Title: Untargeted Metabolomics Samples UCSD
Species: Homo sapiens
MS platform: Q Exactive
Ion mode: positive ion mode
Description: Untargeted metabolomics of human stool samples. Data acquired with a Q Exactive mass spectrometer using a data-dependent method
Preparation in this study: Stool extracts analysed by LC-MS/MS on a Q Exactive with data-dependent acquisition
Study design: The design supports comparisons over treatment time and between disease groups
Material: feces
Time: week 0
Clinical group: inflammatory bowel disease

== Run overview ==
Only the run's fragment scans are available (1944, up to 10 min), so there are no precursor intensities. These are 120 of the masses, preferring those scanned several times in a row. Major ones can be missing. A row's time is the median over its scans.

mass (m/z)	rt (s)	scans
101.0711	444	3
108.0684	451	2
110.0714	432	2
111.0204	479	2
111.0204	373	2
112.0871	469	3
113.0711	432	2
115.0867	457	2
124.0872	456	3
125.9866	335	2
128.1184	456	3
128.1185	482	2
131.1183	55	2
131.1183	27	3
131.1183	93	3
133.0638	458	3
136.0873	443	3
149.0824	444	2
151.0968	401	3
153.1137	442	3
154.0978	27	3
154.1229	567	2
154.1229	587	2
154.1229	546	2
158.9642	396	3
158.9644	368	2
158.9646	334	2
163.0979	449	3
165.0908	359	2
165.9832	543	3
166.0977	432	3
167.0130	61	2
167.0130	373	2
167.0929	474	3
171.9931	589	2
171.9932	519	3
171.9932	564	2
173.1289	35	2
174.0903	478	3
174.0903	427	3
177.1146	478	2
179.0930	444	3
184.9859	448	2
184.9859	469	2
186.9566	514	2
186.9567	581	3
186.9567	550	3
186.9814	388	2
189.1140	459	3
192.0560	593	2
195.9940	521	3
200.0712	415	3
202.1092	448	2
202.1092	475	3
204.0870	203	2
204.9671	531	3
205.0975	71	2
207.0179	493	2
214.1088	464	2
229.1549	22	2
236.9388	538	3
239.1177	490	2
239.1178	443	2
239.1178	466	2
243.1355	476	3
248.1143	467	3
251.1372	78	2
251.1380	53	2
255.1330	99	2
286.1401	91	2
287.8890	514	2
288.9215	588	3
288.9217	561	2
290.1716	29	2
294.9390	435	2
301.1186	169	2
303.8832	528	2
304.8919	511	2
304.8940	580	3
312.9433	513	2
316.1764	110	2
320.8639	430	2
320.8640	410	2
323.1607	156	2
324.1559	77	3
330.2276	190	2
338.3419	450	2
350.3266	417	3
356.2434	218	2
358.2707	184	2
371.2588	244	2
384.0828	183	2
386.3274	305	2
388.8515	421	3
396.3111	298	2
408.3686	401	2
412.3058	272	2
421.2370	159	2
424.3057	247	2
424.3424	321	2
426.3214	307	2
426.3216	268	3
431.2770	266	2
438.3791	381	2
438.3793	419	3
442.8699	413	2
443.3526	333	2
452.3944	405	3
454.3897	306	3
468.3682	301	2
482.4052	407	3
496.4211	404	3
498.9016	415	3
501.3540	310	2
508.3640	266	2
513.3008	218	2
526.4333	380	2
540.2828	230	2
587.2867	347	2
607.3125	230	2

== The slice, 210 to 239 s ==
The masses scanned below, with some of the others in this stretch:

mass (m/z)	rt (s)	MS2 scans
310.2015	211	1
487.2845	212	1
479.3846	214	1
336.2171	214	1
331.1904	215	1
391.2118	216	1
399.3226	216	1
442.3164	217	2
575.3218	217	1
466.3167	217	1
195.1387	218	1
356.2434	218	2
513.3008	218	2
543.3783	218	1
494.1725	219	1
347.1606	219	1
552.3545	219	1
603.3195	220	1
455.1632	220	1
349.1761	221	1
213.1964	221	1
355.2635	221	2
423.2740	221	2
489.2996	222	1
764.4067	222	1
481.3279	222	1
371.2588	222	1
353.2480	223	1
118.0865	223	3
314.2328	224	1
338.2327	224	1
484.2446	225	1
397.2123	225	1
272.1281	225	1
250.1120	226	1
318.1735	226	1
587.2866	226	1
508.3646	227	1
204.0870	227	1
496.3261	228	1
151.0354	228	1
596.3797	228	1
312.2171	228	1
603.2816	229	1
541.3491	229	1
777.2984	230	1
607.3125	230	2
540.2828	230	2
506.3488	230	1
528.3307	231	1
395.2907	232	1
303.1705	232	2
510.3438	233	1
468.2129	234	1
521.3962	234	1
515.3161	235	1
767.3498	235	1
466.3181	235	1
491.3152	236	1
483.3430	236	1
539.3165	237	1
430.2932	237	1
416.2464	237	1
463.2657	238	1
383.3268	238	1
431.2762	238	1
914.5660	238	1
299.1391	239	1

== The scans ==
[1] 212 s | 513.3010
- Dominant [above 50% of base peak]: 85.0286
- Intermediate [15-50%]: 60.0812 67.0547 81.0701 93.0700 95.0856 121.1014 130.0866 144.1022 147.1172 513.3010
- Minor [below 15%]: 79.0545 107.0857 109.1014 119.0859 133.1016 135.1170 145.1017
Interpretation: By mass alone: 147.1172 C11H15+, 145.1017 C11H13+, 144.1022 C7H14NO2+, 135.1170 C10H15+, 133.1016 C10H13+, 130.0866 C6H12NO2+, 121.1014 C9H13+, 119.0859 C9H11+, 109.1014 C8H13+, 107.0857 C8H11+, 95.0856 C7H11+, 93.0700 C7H9+, 85.0286 C4H5O2+, 81.0701 C6H9+, 79.0545 C6H7+, 67.0547 C5H7+, 60.0812 C3H10N+. Possible markers: 85.0286 (the acylcarnitine marker). Formula candidates: C22H45N2O11+ 0.15.

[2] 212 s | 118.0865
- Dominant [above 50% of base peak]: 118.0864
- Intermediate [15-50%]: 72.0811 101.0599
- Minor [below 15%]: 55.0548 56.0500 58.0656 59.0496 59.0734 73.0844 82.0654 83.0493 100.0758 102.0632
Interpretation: [M+H]+ of C5H11NO2. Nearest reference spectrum 5-aminopentanoate, NCCCCC(=O)O; the fit is partial, so an isomer is as likely. Alternative with the same formula: 3-Amino-2,2-dimethylpropanoic acid (CC(C)(CN)C(=O)O). Belongs to Carboxylic acids and derivatives.
Peak assignments: 55.0548: C4H7+ | 56.0500: C3H6N+ | 58.0656: C3H8N+ | 59.0496: C3H7O+ | 72.0811: C4H10N+ | 82.0654: C5H8N+ | 83.0493: C5H7O+ | 100.0758: C5H10NO+ | 101.0599: C5H9O2+ | 118.0864: C5H12NO2+ precursor

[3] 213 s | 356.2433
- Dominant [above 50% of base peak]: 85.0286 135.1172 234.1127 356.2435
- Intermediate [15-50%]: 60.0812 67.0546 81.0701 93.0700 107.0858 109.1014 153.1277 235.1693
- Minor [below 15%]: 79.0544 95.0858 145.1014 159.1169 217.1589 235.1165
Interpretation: CAR 12:2;O, C19H33NO5, [M+H]+; acylcarnitine by its class-specific fragments. The places of the oxygens and of any double bond are not determined.
Peak assignments: 60.0812: C3H10N+ | 67.0546: C5H7+ | 79.0544: C6H7+ | 81.0701: C6H9+ | 85.0286: C4H5O2+ | 93.0700: C7H9+ | 95.0858: C7H11+ | 107.0858: C8H11+ | 109.1014: C8H13+ | 135.1172: C10H15+ | 145.1014: C11H13+ | 153.1277: C10H17O+ | 159.1169: C12H15+ | 235.1693: C15H23O2+ | 356.2435: C19H34NO5+ precursor

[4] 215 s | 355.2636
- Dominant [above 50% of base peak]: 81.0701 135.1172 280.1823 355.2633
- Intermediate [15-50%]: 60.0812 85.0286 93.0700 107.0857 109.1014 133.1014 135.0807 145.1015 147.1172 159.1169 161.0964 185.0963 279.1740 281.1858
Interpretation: Best ion formula, uncertain: C24H35O2+. Confidence 0.80.
Peak assignments: 81.0701: C6H9+ | 85.0286: C4H5O2+ | 93.0700: C7H9+ | 107.0857: C8H11+ | 109.1014: C8H13+ | 133.1014: C10H13+ | 135.0807: C9H11O+ | 135.1172: C10H15+ | 145.1015: C11H13+ | 147.1172: C11H15+ | 159.1169: C12H15+ | 161.0964: C11H13O+ | 185.0963: C13H13O+ | 280.1823: C20H24O+• | 355.2633: C24H35O2+ precursor

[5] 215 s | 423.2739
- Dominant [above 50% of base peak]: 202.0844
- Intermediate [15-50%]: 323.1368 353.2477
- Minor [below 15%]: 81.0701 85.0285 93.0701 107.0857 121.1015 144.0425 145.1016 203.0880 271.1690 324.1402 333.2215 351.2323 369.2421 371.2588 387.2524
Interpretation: Losses from the precursor: 3 H2O to 369.2421. By mass alone: 145.1016 C11H13+, 121.1015 C9H13+, 107.0857 C8H11+, 93.0701 C7H9+, 85.0285 C4H5O2+, 81.0701 C6H9+.

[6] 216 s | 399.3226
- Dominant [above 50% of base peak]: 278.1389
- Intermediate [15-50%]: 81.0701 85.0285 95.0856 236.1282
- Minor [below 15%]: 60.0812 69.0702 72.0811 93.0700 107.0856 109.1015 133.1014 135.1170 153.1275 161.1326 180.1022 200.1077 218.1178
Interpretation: Best ion formula, uncertain: C22H43N2O4+. Another ion of the same compound would help confirm this. Confidence 0.80.
Peak assignments: 60.0812: C3H10N+ | 69.0702: C5H9+ | 72.0811: C4H10N+ | 81.0701: C6H9+ | 85.0285: C4H5O2+ | 93.0700: C7H9+ | 95.0856: C7H11+ | 107.0856: C8H11+ | 109.1015: C8H13+ | 133.1014: C10H13+ | 135.1170: C10H15+ | 153.1275: C10H17O+ | 161.1326: C12H17+ | 180.1022: C10H14NO2+ | 200.1077: C13H14NO+ | 218.1178: C13H16NO2+

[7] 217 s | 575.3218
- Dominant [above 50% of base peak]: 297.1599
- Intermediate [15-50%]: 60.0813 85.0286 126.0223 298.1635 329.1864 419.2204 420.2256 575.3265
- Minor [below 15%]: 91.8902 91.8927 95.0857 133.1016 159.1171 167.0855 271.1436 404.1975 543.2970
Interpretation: Losses from the precursor: CH4O to 543.2970. By mass alone: 159.1171 C12H15+, 133.1016 C10H13+, 95.0857 C7H11+, 85.0286 C4H5O2+, 60.0813 C3H10N+. Possible markers: 85.0286 (the acylcarnitine marker).

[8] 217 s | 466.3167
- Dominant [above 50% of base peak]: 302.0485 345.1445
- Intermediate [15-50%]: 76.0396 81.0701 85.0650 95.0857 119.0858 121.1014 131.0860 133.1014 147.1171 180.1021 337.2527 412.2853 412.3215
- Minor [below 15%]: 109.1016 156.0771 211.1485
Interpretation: Best ion formula, uncertain: C26H44NO6+. Confidence 0.76.
Peak assignments: 76.0396: C2H6NO2+ | 81.0701: C6H9+ | 85.0650: C5H9O+ | 95.0857: C7H11+ | 109.1016: C8H13+ | 119.0858: C9H11+ | 121.1014: C9H13+ | 131.0860: C10H11+ | 133.1014: C10H13+ | 147.1171: C11H15+ | 180.1021: C10H14NO2+ | 211.1485: C16H19+ | 337.2527: C24H33O+ | 412.2853: C26H38NO3+

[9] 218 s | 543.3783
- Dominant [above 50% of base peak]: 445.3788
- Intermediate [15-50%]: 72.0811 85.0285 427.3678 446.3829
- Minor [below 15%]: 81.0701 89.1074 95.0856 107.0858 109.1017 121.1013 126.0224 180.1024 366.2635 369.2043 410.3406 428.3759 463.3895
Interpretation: By mass alone: 121.1013 C9H13+, 109.1017 C8H13+, 107.0858 C8H11+, 95.0856 C7H11+, 89.1074 C4H13N2+, 85.0285 C4H5O2+, 81.0701 C6H9+, 72.0811 C4H10N+.

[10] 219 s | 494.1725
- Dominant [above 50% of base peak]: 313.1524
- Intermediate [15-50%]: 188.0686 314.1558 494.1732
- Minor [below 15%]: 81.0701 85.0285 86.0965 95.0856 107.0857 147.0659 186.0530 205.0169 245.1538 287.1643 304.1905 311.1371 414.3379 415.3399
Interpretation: By mass alone: 107.0857 C8H11+, 95.0856 C7H11+, 86.0965 C5H12N+, 85.0285 C4H5O2+, 81.0701 C6H9+.

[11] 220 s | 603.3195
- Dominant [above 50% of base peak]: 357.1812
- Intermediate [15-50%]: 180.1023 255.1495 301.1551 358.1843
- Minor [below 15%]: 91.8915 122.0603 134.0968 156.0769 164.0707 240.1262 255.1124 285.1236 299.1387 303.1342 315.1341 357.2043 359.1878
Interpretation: C34H43N4O6+; most likely C34H42N4O6 as [M+H]+. No structure assigned. Confidence 0.76. Likely class: Tetrapyrroles and derivatives.
Peak assignments: 134.0968: C9H12N+ | 156.0769: C6H10N3O2+ | 164.0707: C9H10NO2+ | 180.1023: C10H14NO2+ | 255.1124: C15H15N2O2+ | 255.1495: C16H19N2O+ | 285.1236: C16H17N2O3+ | 299.1387: C17H19N2O3+ | 301.1551: C17H21N2O3+ | 303.1342: C16H19N2O4+ | 315.1341: C17H19N2O4+ | 357.1812: C20H25N2O4+

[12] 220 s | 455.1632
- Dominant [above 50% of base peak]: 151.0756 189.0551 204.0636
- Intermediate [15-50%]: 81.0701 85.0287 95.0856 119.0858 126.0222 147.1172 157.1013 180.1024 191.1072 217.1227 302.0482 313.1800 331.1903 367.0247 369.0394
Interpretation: By mass alone: 157.1013 C12H13+, 147.1172 C11H15+, 119.0858 C9H11+, 95.0856 C7H11+, 85.0287 C4H5O2+, 81.0701 C6H9+.

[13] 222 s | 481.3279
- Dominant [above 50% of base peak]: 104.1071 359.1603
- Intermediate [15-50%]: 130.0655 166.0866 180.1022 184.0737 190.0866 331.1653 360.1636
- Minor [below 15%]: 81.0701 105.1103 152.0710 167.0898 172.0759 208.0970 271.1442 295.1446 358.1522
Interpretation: C26H45N2O6+; most likely C26H41NO6 as [M+NH4]+. No structure assigned. A better scan would help confirm this. Confidence 0.77.
Candidates for C26H41NO6 [M+NH4]+, with the chance of each: 7-oxo-glycodeoxycholate, CC(CCC(=O)NCC(=O)O)C1CCC2C3C(=O)CC4CC(O)CCC4(C)C3CC(O)C12C: 23% | something else: 77%
Peak assignments: 81.0701: C6H9+ | 104.1071: C5H14NO+ | 130.0655: C9H8N+ | 152.0710: C8H10NO2+ | 166.0866: C9H12NO2+ | 172.0759: C11H10NO+ | 180.1022: C10H14NO2+ | 190.0866: C11H12NO2+ | 208.0970: C11H14NO3+

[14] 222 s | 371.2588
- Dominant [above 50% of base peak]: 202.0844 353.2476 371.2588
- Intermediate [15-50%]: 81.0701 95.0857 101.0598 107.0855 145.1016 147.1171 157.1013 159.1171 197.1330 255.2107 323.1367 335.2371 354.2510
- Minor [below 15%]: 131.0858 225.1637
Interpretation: C24H35O3+; most likely C24H38O5 as [M+H-2H2O]+. No structure assigned. Confidence 0.82. Likely class: Steroids and steroid derivatives.
Peak assignments: 81.0701: C6H9+ | 95.0857: C7H11+ | 101.0598: C5H9O2+ | 107.0855: C8H11+ | 131.0858: C10H11+ | 145.1016: C11H13+ | 147.1171: C11H15+ | 157.1013: C12H13+ | 159.1171: C12H15+ | 197.1330: C15H17+ | 225.1637: C17H21+ | 255.2107: C19H27+ | 335.2371: C24H31O+ | 353.2476: C24H33O2+ | 371.2588: C24H35O3+ precursor

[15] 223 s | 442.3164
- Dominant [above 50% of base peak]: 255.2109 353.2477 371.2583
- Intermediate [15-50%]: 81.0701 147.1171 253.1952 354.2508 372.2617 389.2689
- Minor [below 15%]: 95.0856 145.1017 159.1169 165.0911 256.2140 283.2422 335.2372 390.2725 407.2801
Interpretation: C24H44NO6+; most likely C24H40O6 as [M+NH4]+. No structure assigned. Confidence 0.98. Likely class: Steroids and steroid derivatives.
Peak assignments: 81.0701: C6H9+ | 95.0856: C7H11+ | 145.1017: C11H13+ | 147.1171: C11H15+ | 159.1169: C12H15+ | 165.0911: C10H13O2+ | 283.2422: C21H31+ | 353.2477: C24H33O2+ | 371.2583: C24H35O3+ | 389.2689: C24H37O4+ | 407.2801: C24H39O5+

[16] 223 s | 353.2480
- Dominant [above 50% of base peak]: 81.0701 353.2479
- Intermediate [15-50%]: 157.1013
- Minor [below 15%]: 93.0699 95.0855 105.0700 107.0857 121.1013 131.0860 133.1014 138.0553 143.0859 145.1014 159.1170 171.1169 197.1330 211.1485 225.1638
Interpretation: Ion formula C24H33O2+; adduct and structure open. Confidence 1.00. Likely class: Steroids and steroid derivatives.
Candidates, with the chance of each: CC(CCC(=O)O)C1CCC2C3C(O)C=C4CC(O)C=CC4(C)C3CCC12C as [M+H-2H2O]+ (in silico): 8% | CC(C=CC(=O)O)C1CCC2C3C=CC4=CC=CCC4(C)C3CCC12C as [M+H]+: 5% | something else: 87%
Peak assignments: 81.0701: C6H9+ | 93.0699: C7H9+ | 95.0855: C7H11+ | 105.0700: C8H9+ | 107.0857: C8H11+ | 121.1013: C9H13+ | 131.0860: C10H11+ | 133.1014: C10H13+ | 143.0859: C11H11+ | 145.1014: C11H13+ | 157.1013: C12H13+ | 159.1170: C12H15+ | 171.1169: C13H15+ | 197.1330: C15H17+ | 211.1485: C16H19+ | 225.1638: C17H21+ | 353.2479: C24H33O2+ precursor

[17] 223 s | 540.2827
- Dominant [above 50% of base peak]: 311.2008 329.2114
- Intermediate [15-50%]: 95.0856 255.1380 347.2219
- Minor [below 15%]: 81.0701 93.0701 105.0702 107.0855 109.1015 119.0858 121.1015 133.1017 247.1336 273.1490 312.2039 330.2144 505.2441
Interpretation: By mass alone: 133.1017 C10H13+, 121.1015 C9H13+, 119.0858 C9H11+, 109.1015 C8H13+, 107.0855 C8H11+, 105.0702 C8H9+, 95.0856 C7H11+, 93.0701 C7H9+, 81.0701 C6H9+. Formula candidates: C27H42NO10+ 0.24.

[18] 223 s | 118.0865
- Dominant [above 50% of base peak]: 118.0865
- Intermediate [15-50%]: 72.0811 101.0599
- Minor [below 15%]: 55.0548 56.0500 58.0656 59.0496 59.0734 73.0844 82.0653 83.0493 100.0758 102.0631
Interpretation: [M+H]+ of C5H11NO2. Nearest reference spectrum 5-aminopentanoate, C(=O)(O)CCCCN; the fit is partial, so an isomer is as likely. Alternative with the same formula: 3-Amino-2,2-dimethylpropanoic acid (CC(C)(CN)C(=O)O). (Organic acids and derivatives / Carboxylic acids and derivatives).
Peak assignments: 55.0548: C4H7+ | 56.0500: C3H6N+ | 58.0656: C3H8N+ | 59.0496: C3H7O+ | 72.0811: C4H10N+ | 82.0653: C5H8N+ | 83.0493: C5H7O+ | 100.0758: C5H10NO+ | 101.0599: C5H9O2+ | 118.0865: C5H12NO2+ precursor

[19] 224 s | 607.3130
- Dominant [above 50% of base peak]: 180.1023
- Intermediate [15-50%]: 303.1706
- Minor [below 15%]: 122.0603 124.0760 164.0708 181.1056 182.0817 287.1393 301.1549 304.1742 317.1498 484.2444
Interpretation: C33H43N4O7+; most likely C33H42N4O7 as [M+H]+. No structure assigned. Confidence 0.89. Likely class: Tetrapyrroles and derivatives.
Peak assignments: 124.0760: C7H10NO+ | 164.0708: C9H10NO2+ | 180.1023: C10H14NO2+ | 182.0817: C9H12NO3+ | 287.1393: C16H19N2O3+ | 301.1549: C17H21N2O3+ | 303.1706: C17H23N2O3+

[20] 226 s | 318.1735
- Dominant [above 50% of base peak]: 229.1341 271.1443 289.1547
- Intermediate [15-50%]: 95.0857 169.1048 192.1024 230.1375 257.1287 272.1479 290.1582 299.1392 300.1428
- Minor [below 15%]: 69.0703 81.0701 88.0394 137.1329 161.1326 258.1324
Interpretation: Ion formula C15H28NO4S+; adduct and structure open. A better scan would help confirm this. Some main peaks are unassigned, so the spectrum may be mixed.

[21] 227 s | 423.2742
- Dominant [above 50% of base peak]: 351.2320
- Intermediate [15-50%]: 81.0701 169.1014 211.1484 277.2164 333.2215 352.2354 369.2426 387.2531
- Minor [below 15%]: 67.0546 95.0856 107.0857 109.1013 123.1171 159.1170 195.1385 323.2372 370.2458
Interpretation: C24H39O6+; most likely C24H38O6 as [M+H]+. No structure assigned. Confidence 0.89. Likely class: Steroids and steroid derivatives.
Candidates for C24H38O6 [M+H]+, with the chance of each: CC(CCC(=O)O)C1CCC2C3C(O)CC4CC(O)CCC4(C)C3C(=O)C(O)C12C: 23% | CC(CCC(=O)O)C1CCC2C3C(=O)C(O)C4CC(O)CCC4(C)C3CC(O)C12C: 14% | CC(CCC(=O)O)C1CCC2C3C(O)CC4CC(O)CCC4(C)C3(O)CC(=O)C12C: 4% | something else: 59%
Peak assignments: 67.0546: C5H7+ | 81.0701: C6H9+ | 95.0856: C7H11+ | 107.0857: C8H11+ | 109.1013: C8H13+ | 123.1171: C9H15+ | 159.1170: C12H15+ | 169.1014: C13H13+ | 195.1385: C12H19O2+ | 211.1484: C16H19+ | 277.2164: C18H29O2+ | 323.2372: C23H31O+ | 333.2215: C24H29O+ | 351.2320: C24H31O2+ | 369.2426: C24H33O3+ | 387.2531: C24H35O4+

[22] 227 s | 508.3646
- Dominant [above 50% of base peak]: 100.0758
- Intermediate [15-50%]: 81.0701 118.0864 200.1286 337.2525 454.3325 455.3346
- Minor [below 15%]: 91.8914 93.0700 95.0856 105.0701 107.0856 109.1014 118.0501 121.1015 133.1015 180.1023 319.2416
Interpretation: Tentatively Val-CA, CC(C)C(NC(=O)CCC(C)C1CCC2C3C(O)CC4CC(O)CCC4(C)C3CC(O)C12C)C(=O)O or a related isomer (C29H49NO6, [M+H]+). Confidence 0.67. Likely class: Steroids and steroid derivatives.
Peak assignments: 81.0701: C6H9+ | 93.0700: C7H9+ | 95.0856: C7H11+ | 100.0758: C5H10NO+ | 105.0701: C8H9+ | 107.0856: C8H11+ | 109.1014: C8H13+ | 118.0501: C4H8NO3+ | 118.0864: C5H12NO2+ | 121.1015: C9H13+ | 133.1015: C10H13+ | 180.1023: C10H14NO2+ | 200.1286: C10H18NO3+ | 454.3325: C29H44NO3+

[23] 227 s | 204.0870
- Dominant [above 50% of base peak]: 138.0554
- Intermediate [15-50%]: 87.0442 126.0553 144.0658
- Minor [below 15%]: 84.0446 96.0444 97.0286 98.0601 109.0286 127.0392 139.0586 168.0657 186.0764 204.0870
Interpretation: Ion formula C8H14NO5+; adduct and structure open. Confidence 1.00. Likely class: Organooxygen compounds.
Peak assignments: 84.0446: C4H6NO+ | 87.0442: C4H7O2+ | 96.0444: C5H6NO+ | 98.0601: C5H8NO+ | 126.0553: C6H8NO2+ | 138.0554: C7H8NO2+ | 144.0658: C6H10NO3+ | 168.0657: C8H10NO3+ | 186.0764: C8H12NO4+ | 204.0870: C8H14NO5+ precursor

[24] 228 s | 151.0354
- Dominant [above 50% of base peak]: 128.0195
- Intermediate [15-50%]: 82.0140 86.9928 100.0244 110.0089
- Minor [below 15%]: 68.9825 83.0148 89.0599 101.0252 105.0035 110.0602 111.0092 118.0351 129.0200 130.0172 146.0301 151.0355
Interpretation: Likely magnesium adduct ion: MgC5H7N2O2+. Confidence 0.79.

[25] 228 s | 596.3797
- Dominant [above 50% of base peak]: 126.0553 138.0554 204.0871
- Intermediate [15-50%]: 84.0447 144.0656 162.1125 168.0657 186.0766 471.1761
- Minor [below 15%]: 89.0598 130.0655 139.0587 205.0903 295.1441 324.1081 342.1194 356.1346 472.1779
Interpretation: Tentatively CC(=O)NC1C(OC2CC3C4CCC(C(C)CCC(=O)O)C4(C)CCC3C3(C)CCC(O)CC23)OC(CO)C(O)C1O or a related isomer (C32H53NO9, [M+H]+). Confidence 0.52. Likely class: Steroids and steroid derivatives.
Candidates for C32H53NO9 [M+H]+, with the chance of each: CC(=O)NC1C(OC2CC3C4CCC(C(C)CCC(=O)O)C4(C)CCC3C3(C)CCC(O)CC23)OC(CO)C(O)C1O: 11% | CC(=O)NC1C(OC2CCC3(C)C(C2)CC(O)C2C3CCC3(C)C(C(C)CCC(=O)O)CCC23)OC(CO)C(O)C1O: 8% | CC(=O)NC1C(OC2CC3CC(O)CCC3(C)C3CCC4(C)C(C(C)CCC(=O)O)CCC4C23)OC(CO)C(O)C1O: 5% | CC(=O)NC1C(OC2CCC3(C)C(CCC4C3CC(O)C3(C)C(C(C)CCC(=O)O)CCC43)C2)OC(CO)C(O)C1O: 5% | CC(=O)NC1C(OC2CCC3(C)C(C2)C(O)CC2C4CCC(C(C)CCC(=O)O)C4(C)CCC23)OC(CO)C(O)C1O: 4% | something else: 67%
Peak assignments: 84.0447: C4H6NO+ | 126.0553: C6H8NO2+ | 130.0655: C9H8N+ | 138.0554: C7H8NO2+ | 144.0656: C6H10NO3+ | 162.1125: C7H16NO3+ | 168.0657: C8H10NO3+ | 186.0766: C8H12NO4+ | 204.0871: C8H14NO5+ | 324.1081: C15H18NO7+ | 342.1194: C15H20NO8+ | 356.1346: C16H22NO8+

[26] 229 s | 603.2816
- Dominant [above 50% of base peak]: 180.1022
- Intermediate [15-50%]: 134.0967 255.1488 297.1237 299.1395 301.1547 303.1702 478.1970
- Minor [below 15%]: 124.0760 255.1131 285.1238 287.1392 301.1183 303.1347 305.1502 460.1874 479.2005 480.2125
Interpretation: C33H39N4O7+; most likely C33H38N4O7 as [M+H]+. No structure assigned. Confidence 0.73. Likely class: Tetrapyrroles and derivatives.
Peak assignments: 124.0760: C7H10NO+ | 134.0967: C9H12N+ | 180.1022: C10H14NO2+ | 255.1131: C15H15N2O2+ | 255.1488: C16H19N2O+ | 285.1238: C16H17N2O3+ | 287.1392: C16H19N2O3+ | 297.1237: C17H17N2O3+ | 299.1395: C17H19N2O3+ | 301.1183: C16H17N2O4+ | 301.1547: C17H21N2O3+ | 303.1347: C16H19N2O4+ | 303.1702: C17H23N2O3+ | 305.1502: C16H21N2O4+ | 460.1874: C26H26N3O5+ | 478.1970: C26H28N3O6+ | 480.2125: C26H30N3O6+

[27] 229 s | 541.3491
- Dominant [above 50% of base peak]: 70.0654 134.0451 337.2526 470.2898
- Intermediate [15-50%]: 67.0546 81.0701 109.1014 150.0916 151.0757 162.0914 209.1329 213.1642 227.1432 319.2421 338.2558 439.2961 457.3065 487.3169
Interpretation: Likely Asp-CA, CC(CCC(=O)NC(CC(=O)O)C(=O)O)C1CCC2C3C(O)CC4CC(O)CCC4(C)C3CC(O)C12C (C28H45NO8, [M+NH4]+). Confidence 0.79. Likely class: Steroids and steroid derivatives.
Candidates for C28H45NO8 [M+NH4]+, with the chance of each: Asp-CA, CC(CCC(=O)NC(CC(=O)O)C(=O)O)C1CCC2C3C(O)CC4CC(O)CCC4(C)C3CC(O)C12C: 79% | something else: 21%
Peak assignments: 67.0546: C5H7+ | 70.0654: C4H8N+ | 81.0701: C6H9+ | 109.1014: C8H13+ | 134.0451: C4H8NO4+ (*NC(CC(=O)O)C(=O)O) | 150.0916: C9H12NO+ | 151.0757: C9H11O2+ | 162.0914: C10H12NO+ | 209.1329: C16H17+ | 213.1642: C16H21+ | 227.1432: C16H19O+ | 439.2961: C27H39N2O3+ | 457.3065: C27H41N2O4+ | 470.2898: C28H40NO5+ | 487.3169: C28H43N2O5+

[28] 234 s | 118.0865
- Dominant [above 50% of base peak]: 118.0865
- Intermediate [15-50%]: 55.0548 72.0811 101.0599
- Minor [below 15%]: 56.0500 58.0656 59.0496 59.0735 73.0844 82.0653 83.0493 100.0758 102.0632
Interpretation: Ion formula C5H12NO2+; adduct and structure open. Confidence 1.00. Likely class: Fatty Acyls. Possibly formed in the source.
Peak assignments: 55.0548: C4H7+ | 56.0500: C3H6N+ | 58.0656: C3H8N+ | 59.0496: C3H7O+ | 72.0811: C4H10N+ | 82.0653: C5H8N+ | 83.0493: C5H7O+ | 100.0758: C5H10NO+ | 101.0599: C5H9O2+ | 118.0865: C5H12NO2+ precursor

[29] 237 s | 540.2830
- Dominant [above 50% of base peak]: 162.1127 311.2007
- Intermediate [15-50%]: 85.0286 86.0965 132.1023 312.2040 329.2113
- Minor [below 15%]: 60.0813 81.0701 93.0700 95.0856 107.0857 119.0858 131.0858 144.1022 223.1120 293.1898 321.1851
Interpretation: By mass alone: 162.1127 C7H16NO3+, 144.1022 C7H14NO2+, 132.1023 C6H14NO2+, 131.0858 C10H11+, 119.0858 C9H11+, 107.0857 C8H11+, 95.0856 C7H11+, 93.0700 C7H9+, 86.0965 C5H12N+, 85.0286 C4H5O2+, 81.0701 C6H9+, 60.0813 C3H10N+. Possible markers: 86.0965 (leucine or isoleucine immonium), 85.0286 (the acylcarnitine marker).

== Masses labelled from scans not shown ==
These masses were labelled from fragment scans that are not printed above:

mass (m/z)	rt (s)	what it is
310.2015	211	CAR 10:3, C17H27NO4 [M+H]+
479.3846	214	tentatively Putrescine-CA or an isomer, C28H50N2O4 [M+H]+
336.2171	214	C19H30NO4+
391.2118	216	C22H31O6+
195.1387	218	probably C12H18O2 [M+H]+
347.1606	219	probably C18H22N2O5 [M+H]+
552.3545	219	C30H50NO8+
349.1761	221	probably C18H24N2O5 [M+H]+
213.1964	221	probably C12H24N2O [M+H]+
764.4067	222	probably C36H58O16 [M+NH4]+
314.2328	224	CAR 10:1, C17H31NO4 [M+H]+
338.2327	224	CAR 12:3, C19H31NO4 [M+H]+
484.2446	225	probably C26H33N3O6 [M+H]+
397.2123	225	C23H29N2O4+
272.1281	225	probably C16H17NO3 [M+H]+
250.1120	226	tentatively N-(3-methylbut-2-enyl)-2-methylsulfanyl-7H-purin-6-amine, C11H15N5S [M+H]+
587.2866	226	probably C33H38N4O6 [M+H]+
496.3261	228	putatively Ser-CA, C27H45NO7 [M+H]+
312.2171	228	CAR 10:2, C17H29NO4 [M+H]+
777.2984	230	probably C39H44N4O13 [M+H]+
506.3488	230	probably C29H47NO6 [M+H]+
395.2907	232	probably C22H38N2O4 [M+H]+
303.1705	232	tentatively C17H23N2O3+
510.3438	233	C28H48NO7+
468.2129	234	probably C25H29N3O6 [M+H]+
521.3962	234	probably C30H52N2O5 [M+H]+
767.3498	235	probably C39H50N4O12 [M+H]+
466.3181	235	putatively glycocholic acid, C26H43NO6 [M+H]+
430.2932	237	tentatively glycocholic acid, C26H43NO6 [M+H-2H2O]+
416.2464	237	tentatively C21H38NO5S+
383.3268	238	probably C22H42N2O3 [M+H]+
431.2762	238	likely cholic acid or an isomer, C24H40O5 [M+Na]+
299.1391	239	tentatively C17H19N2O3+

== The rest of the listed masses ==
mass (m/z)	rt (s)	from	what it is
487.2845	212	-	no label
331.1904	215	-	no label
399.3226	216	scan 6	tentatively C22H43N2O4+
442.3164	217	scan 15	probably C24H40O6 [M+NH4]+
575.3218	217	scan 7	no label
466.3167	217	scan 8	tentatively C26H44NO6+
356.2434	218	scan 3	CAR 12:2;O, C19H33NO5 [M+H]+
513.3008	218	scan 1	no label
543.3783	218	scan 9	no label
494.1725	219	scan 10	no label
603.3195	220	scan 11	probably C34H42N4O6 [M+H]+
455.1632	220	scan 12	no label
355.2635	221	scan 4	tentatively C24H35O2+
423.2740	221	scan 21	probably C24H38O6 [M+H]+
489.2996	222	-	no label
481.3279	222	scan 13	probably C26H41NO6 [M+NH4]+
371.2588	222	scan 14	probably C24H38O5 [M+H-2H2O]+
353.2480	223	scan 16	C24H33O2+
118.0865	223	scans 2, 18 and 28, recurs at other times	tentatively 5-aminopentanoate or an isomer, C5H11NO2 [M+H]+ (perhaps background, or a peak's tail)
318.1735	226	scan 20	probably C15H28NO4S+ (the spectrum may be mixed)
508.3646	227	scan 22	tentatively Val-CA or an isomer, C29H49NO6 [M+H]+
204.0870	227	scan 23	C8H14NO5+
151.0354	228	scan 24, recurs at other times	probably a magnesium adduct ion (perhaps background, or a peak's tail)
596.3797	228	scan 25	tentatively CC(=O)NC1C(OC2CC3C4CCC(C(C)CCC(=O)O)C4(C)CCC3C3(C)CCC(O)CC23)OC(CO)C(O)C1O or an isomer, C32H53NO9 [M+H]+
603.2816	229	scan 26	probably C33H38N4O7 [M+H]+
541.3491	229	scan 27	likely Asp-CA, C28H45NO8 [M+NH4]+
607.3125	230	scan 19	probably C33H42N4O7 [M+H]+
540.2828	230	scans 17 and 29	no label
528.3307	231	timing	probably [M+Na]+ of the molecule that gives 506.3488 (C29H47NO6)
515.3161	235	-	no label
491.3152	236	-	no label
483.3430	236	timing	probably [M+NH4]+ of the molecule that gives 466.3181 (putatively glycocholic acid)
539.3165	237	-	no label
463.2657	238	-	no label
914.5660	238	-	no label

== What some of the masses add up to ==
- At 230 s, 2 masses probably come from one molecule, C29H47NO6: 506.3488 [M+H]+ and 528.3307 [M+Na]+.
- At 235 s, 2 masses probably come from one molecule, putatively glycocholic acid (C26H43NO6): 466.3181 [M+H]+ and 483.3430 [M+NH4]+.